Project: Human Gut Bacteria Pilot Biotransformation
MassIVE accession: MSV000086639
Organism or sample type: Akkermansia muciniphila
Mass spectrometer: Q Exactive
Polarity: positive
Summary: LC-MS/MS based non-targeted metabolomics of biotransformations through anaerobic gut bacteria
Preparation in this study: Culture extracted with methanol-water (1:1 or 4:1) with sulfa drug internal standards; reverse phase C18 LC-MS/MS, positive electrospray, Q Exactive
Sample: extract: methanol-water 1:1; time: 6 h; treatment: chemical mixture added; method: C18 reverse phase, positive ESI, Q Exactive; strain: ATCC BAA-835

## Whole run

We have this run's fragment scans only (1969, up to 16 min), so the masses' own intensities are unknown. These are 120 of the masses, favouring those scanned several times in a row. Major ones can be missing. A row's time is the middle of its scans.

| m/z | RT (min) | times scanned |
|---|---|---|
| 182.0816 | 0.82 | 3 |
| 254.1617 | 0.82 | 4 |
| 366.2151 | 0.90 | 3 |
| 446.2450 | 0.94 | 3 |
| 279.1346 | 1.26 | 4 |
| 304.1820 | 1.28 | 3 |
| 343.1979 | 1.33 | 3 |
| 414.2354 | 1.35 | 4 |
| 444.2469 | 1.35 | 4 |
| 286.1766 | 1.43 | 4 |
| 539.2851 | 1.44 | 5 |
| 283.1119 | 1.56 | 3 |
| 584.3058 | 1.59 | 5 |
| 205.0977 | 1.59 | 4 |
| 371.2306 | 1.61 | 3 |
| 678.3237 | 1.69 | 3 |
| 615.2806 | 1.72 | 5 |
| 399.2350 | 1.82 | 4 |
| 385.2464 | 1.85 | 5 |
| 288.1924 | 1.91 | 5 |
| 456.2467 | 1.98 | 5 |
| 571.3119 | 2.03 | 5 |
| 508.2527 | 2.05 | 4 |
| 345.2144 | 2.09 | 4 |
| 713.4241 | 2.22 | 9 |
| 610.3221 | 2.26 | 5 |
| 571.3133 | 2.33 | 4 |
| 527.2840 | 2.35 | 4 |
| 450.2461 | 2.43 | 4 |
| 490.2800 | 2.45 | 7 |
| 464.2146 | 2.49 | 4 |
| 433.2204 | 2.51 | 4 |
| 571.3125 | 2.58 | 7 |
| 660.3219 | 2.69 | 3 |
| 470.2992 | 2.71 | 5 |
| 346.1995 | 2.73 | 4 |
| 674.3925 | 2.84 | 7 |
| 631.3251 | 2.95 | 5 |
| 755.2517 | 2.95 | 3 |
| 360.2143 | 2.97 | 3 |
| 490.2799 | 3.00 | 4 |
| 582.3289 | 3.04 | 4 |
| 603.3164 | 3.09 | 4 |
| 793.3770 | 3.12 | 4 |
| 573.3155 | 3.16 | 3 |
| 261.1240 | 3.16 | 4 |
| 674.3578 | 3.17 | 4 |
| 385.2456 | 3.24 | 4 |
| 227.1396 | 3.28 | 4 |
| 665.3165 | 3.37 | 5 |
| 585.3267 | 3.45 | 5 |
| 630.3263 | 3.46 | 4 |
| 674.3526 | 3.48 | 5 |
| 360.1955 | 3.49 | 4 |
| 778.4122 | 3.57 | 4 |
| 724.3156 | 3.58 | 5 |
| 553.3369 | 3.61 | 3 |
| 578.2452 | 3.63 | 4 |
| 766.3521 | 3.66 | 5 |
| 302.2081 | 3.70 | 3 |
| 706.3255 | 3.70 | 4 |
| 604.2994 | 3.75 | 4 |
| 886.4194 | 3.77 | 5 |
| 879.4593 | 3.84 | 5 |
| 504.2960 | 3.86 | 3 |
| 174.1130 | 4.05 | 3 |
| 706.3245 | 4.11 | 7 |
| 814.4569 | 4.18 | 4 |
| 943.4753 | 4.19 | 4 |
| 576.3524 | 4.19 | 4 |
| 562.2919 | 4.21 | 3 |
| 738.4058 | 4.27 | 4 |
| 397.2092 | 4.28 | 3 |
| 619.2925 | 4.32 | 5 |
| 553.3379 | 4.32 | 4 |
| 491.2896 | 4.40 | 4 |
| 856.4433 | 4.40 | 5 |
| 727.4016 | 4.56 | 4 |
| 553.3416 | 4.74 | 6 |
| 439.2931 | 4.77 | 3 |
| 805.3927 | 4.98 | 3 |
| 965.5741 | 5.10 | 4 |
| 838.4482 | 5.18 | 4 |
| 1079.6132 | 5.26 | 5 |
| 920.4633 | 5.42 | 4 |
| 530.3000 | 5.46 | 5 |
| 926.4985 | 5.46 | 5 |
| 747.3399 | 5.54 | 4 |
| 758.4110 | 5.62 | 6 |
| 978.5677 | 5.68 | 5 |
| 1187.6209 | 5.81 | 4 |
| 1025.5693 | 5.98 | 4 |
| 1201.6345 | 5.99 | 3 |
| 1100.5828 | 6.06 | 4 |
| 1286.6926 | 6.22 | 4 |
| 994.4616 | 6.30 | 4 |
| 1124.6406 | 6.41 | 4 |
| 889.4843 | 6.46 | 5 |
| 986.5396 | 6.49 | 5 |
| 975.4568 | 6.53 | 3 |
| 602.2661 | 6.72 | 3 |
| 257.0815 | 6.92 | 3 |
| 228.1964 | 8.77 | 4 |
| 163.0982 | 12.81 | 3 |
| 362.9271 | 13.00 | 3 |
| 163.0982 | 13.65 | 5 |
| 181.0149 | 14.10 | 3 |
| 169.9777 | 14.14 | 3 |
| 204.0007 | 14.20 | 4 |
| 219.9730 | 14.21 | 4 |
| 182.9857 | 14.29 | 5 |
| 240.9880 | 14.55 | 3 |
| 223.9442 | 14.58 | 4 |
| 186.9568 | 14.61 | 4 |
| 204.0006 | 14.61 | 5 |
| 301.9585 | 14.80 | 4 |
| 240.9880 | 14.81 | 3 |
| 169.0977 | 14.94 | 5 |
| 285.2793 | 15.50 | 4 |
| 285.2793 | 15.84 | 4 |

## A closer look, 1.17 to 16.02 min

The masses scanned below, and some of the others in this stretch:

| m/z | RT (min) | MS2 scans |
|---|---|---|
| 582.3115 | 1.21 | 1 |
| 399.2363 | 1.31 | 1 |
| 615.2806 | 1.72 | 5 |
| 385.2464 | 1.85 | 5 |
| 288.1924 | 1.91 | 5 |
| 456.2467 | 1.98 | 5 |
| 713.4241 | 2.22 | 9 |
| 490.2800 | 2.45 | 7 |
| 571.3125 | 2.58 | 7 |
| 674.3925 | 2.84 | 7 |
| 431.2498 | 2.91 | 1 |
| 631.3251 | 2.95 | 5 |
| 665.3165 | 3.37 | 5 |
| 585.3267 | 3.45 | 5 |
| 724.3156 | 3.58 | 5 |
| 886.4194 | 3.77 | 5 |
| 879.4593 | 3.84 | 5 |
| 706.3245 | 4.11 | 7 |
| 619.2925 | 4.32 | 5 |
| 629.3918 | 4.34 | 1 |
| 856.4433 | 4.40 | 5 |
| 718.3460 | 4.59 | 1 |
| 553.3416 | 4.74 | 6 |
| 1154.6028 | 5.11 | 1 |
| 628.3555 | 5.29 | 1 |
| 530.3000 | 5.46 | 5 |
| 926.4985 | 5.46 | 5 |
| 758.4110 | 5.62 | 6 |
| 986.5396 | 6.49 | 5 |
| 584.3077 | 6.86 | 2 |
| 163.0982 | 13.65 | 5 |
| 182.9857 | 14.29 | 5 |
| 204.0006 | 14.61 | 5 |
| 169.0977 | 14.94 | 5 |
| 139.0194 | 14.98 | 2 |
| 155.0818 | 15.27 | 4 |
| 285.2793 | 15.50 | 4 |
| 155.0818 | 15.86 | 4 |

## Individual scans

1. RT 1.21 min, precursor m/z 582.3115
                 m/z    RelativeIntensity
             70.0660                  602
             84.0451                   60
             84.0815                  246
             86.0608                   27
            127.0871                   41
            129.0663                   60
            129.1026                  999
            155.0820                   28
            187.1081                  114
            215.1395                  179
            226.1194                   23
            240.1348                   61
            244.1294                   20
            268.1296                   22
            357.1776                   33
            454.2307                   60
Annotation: Fragments with one fitting formula: 129.1026 C6H13N2O+, 129.0663 C5H9N2O2+, 84.0815 C5H10N+, 84.0451 C4H6NO+, 70.0660 C4H8N+.

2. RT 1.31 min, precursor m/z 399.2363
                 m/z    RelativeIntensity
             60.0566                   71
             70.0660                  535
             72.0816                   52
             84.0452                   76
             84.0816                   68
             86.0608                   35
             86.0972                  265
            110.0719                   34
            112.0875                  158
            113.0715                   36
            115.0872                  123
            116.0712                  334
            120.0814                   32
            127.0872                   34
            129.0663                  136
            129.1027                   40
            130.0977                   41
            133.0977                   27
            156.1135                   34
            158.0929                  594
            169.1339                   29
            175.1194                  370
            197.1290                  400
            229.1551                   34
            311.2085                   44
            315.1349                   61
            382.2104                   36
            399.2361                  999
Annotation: Neutral formula C17H30N6O5 ([M+H]+); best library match Pyroglutamylisoleucylarginine, SMILES CCC(C)C(NC(=O)C1CCC(=O)N1)C(=O)NC(CCCN=C(N)N)C(=O)O. Stereochemistry is not determined. (Organic Polymers / Polypeptides).
Assigned peaks: 70.0660: C4H8N+; 72.0816: C4H10N+; 84.0452: C4H6NO+; 84.0816: C5H10N+; 86.0972: C5H12N+; 110.0719: C5H8N3+; 112.0875: C5H10N3+; 113.0715: C5H9N2O+; 115.0872: C5H11N2O+; 116.0712: C5H10NO2+; 129.0663: C5H9N2O2+; 130.0977: C5H12N3O+; 133.0977: C5H13N2O2+; 156.1135: C7H14N3O+; 158.0929: C6H12N3O2+; 169.1339: C9H17N2O+; 175.1194: C6H15N4O2+; 197.1290: C10H17N2O2+; 311.2085: C15H27N4O3+; 382.2104: C17H28N5O5+; 399.2361: C17H31N6O5+ (precursor)

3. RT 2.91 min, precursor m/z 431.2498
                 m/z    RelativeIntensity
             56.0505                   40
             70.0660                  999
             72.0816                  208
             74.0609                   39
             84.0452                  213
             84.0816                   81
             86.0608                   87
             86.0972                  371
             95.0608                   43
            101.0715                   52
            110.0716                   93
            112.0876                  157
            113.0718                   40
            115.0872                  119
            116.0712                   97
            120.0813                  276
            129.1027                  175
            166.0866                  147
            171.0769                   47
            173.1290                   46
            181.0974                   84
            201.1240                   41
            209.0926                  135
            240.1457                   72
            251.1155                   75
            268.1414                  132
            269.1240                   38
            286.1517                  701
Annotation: Fragments with one fitting formula: 129.1027 C6H13N2O+, 120.0813 C8H10N+, 116.0712 C5H10NO2+, 115.0872 C5H11N2O+, 112.0876 C5H10N3+, 110.0716 C5H8N3+, 101.0715 C4H9N2O+, 86.0972 C5H12N+, 86.0608 C4H8NO+, 84.0816 C5H10N+, 84.0452 C4H6NO+, 72.0816 C4H10N+, 70.0660 C4H8N+.

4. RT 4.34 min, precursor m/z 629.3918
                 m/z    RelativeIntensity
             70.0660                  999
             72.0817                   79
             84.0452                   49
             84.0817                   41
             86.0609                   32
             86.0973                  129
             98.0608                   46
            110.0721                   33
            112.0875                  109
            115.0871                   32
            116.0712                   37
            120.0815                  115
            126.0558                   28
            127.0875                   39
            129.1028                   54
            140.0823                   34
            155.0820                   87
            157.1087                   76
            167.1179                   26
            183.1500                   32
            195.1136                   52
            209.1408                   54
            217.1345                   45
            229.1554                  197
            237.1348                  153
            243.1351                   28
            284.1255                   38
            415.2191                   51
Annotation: Fragments with one fitting formula: 157.1087 C6H13N4O+, 155.0820 C7H11N2O2+, 129.1028 C6H13N2O+, 120.0815 C8H10N+, 112.0875 C5H10N3+, 86.0973 C5H12N+, 72.0817 C4H10N+, 70.0660 C4H8N+.

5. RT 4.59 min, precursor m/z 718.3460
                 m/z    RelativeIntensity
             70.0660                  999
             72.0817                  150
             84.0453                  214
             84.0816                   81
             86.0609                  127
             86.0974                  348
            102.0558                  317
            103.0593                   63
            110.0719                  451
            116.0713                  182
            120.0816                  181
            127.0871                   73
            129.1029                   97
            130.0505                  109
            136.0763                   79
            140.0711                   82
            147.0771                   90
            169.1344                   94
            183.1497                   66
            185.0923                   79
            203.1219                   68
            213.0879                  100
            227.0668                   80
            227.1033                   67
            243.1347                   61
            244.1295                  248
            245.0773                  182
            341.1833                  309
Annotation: Fragments with one fitting formula: 169.1344 C9H17N2O+, 147.0771 C5H11N2O3+, 140.0711 C7H10NO2+, 136.0763 C8H10NO+, 130.0505 C5H8NO3+, 129.1029 C6H13N2O+, 127.0871 C6H11N2O+, 120.0816 C8H10N+, 116.0713 C5H10NO2+, 110.0719 C5H8N3+, 102.0558 C4H8NO2+, 86.0974 C5H12N+, 86.0609 C4H8NO+, 84.0816 C5H10N+, 84.0453 C4H6NO+, 70.0660 C4H8N+.

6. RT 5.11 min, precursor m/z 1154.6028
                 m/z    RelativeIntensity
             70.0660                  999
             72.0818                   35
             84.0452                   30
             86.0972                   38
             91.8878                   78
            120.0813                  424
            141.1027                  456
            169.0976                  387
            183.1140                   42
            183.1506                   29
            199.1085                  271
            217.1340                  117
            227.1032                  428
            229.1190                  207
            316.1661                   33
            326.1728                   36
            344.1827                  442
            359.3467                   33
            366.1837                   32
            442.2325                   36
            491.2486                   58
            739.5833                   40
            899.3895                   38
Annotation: Fragments with one fitting formula: 169.0976 C8H13N2O2+, 141.1027 C7H13N2O+, 120.0813 C8H10N+, 70.0660 C4H8N+.

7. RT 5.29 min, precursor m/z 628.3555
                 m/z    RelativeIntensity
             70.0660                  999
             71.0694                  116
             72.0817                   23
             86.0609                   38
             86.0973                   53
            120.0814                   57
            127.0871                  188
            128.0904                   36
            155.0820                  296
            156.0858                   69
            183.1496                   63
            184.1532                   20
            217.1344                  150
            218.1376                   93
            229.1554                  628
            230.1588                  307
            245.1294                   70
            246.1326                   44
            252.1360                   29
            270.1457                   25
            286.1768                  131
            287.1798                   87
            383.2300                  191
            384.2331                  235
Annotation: Tentative composition C32H47N6O7+. The selected precursor is its M+1 isotope peak.

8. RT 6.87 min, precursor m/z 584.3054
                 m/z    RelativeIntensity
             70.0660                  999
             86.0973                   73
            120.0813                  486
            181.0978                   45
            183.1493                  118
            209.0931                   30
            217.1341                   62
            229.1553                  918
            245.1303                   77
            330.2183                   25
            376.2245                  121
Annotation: Fragments with one fitting formula: 120.0813 C8H10N+, 86.0973 C5H12N+, 70.0660 C4H8N+.

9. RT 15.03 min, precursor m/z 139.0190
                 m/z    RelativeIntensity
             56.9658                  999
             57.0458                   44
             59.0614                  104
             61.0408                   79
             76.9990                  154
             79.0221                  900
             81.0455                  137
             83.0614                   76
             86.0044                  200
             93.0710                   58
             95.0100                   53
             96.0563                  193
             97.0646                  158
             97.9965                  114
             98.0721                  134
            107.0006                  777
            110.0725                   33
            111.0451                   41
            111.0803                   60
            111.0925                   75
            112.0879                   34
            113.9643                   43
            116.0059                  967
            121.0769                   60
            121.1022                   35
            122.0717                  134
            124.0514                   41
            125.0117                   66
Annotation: Probably not a sample metabolite as such: calcium adduct ion, CaC4H7N2O+. This scan alone may not settle the call.

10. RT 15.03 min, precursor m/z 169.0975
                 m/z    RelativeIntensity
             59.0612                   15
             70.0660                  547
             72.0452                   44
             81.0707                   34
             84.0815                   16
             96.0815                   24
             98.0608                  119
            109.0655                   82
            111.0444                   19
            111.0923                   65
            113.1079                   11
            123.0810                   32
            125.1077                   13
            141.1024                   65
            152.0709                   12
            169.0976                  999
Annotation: Tentatively Cyclo(-Ala-Pro), CC1N=C(O)C2CCCN2C1=O or a related isomer (C8H12N2O2, [M+H]+). Class: Carboxylic acids and derivatives.
Assigned peaks: 70.0660: C4H8N+; 72.0452: C3H6NO+; 81.0707: C6H9+; 96.0815: C6H10N+; 98.0608: C5H8NO+; 109.0655: C7H9O+; 111.0923: C6H11N2+; 141.1024: C7H13N2O+; 169.0976: C8H13N2O2+ (precursor)
Chance of each structure for C8H12N2O2 [M+H]+: Cyclo(-Ala-Pro), CC1N=C(O)C2CCCN2C1=O, p=0.41; other, p=0.59

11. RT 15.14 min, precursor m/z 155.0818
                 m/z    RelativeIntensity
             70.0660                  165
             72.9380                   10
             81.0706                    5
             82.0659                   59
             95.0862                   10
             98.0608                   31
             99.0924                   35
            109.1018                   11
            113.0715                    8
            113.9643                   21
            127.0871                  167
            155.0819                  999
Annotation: Likely Cyclo-prolylglycine, O=C1NCC(=O)N2CCCC12 or a close isomer (C7H10N2O2, [M+H]+). Class: Carboxylic acids and derivatives.
Assigned peaks: 70.0660: C4H8N+; 82.0659: C5H8N+; 98.0608: C5H8NO+; 99.0924: C5H11N2+; 113.0715: C5H9N2O+; 127.0871: C6H11N2O+; 155.0819: C7H11N2O2+ (precursor)
Chance of each structure for C7H10N2O2 [M+H]+: Cyclo-prolylglycine, O=C1NCC(=O)N2CCCC12, p=0.46; other, p=0.54

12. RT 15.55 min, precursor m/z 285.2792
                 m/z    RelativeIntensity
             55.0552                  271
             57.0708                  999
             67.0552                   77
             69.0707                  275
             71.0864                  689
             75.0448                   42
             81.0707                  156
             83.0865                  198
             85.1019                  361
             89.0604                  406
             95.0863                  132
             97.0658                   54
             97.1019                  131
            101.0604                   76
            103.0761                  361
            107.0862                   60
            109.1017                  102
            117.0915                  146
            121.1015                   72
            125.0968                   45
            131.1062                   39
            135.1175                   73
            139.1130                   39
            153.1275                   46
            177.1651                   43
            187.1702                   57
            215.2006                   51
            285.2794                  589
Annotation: Likely stearic acid, CCCCCCCCCCCCCCCCCC(=O)O or a close isomer (C18H36O2, [M+H]+). Class: Fatty Acyls.
Assigned peaks: 55.0552: C4H7+; 57.0708: C4H9+; 67.0552: C5H7+; 69.0707: C5H9+; 71.0864: C5H11+; 75.0448: C3H7O2+; 81.0707: C6H9+; 83.0865: C6H11+; 85.1019: C6H13+; 95.0863: C7H11+; 97.0658: C6H9O+; 97.1019: C7H13+; 101.0604: C5H9O2+; 103.0761: C5H11O2+; 107.0862: C8H11+; 109.1017: C8H13+; 117.0915: C6H13O2+; 121.1015: C9H13+; 125.0968: C8H13O+; 135.1175: C10H15+; 153.1275: C10H17O+; 187.1702: C11H23O2+; 215.2006: C13H27O2+; 285.2794: C18H37O2+ (precursor)
Chance of each structure for C18H36O2 [M+H]+: stearic acid, CCCCCCCCCCCCCCCCCC(=O)O, p=0.40; ethyl hexadecanoate, CCCCCCCCCCCCCCCC(=O)OCC, p=0.06; other, p=0.54

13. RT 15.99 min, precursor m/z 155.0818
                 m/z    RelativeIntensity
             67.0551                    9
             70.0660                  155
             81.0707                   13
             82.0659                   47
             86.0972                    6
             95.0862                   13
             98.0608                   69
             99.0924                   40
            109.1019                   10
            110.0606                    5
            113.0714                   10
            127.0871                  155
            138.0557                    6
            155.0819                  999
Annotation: Likely Cyclo-prolylglycine, O=C1NCC(=O)N2CCCC12 or a close isomer (C7H10N2O2, [M+H]+). Class: Carboxylic acids and derivatives.
Assigned peaks: 67.0551: C5H7+; 70.0660: C4H8N+; 81.0707: C6H9+; 82.0659: C5H8N+; 98.0608: C5H8NO+; 99.0924: C5H11N2+; 113.0714: C5H9N2O+; 127.0871: C6H11N2O+; 155.0819: C7H11N2O2+ (precursor)
Chance of each structure for C7H10N2O2 [M+H]+: Cyclo-prolylglycine, O=C1NCC(=O)N2CCCC12, p=0.46; other, p=0.54

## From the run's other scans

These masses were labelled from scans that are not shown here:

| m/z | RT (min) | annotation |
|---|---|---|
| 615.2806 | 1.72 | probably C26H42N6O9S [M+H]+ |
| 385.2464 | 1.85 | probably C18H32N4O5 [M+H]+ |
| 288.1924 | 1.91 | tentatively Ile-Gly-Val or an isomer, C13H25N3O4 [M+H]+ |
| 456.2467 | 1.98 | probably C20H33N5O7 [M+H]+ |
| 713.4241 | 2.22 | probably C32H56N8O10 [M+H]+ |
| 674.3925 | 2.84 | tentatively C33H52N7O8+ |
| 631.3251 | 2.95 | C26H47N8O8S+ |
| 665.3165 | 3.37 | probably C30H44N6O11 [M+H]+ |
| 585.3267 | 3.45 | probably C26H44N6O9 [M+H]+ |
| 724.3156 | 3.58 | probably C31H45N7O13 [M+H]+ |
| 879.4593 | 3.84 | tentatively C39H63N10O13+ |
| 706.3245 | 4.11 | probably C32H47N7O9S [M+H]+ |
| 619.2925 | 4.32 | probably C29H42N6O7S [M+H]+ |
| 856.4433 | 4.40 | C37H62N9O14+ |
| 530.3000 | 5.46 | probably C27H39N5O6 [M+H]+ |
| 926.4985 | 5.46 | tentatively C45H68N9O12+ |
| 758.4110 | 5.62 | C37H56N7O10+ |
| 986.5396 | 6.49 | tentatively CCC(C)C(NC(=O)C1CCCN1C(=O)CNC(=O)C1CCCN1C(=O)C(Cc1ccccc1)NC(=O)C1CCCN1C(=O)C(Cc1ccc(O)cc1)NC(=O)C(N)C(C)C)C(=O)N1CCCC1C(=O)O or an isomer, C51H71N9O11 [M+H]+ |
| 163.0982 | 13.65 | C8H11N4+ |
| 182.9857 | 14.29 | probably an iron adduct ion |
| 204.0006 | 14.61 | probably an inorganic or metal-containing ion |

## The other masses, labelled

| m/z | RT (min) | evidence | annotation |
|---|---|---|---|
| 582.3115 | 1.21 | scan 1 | no label |
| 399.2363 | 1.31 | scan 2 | putatively Pyroglutamylisoleucylarginine or an isomer, C17H30N6O5 [M+H]+ |
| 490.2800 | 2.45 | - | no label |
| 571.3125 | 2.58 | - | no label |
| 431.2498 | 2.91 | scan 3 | no label |
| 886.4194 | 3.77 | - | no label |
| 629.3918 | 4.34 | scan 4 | no label |
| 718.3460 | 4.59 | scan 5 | no label |
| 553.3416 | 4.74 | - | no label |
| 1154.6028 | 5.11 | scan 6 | no label |
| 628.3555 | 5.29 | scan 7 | perhaps an isotope peak of C32H47N6O7+ |
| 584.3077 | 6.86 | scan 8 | no label |
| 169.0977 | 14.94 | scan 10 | tentatively Cyclo(-Ala-Pro) or an isomer, C8H12N2O2 [M+H]+ |
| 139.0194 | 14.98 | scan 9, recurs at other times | probably a calcium adduct ion (perhaps background, or a peak's tail) |
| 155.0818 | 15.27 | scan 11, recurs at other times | likely Cyclo-prolylglycine or an isomer, C7H10N2O2 [M+H]+ (perhaps background, or a peak's tail) |
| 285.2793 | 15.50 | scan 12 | likely stearic acid or an isomer, C18H36O2 [M+H]+ |
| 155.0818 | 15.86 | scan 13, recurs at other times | likely Cyclo-prolylglycine or an isomer, C7H10N2O2 [M+H]+ (perhaps background, or a peak's tail) |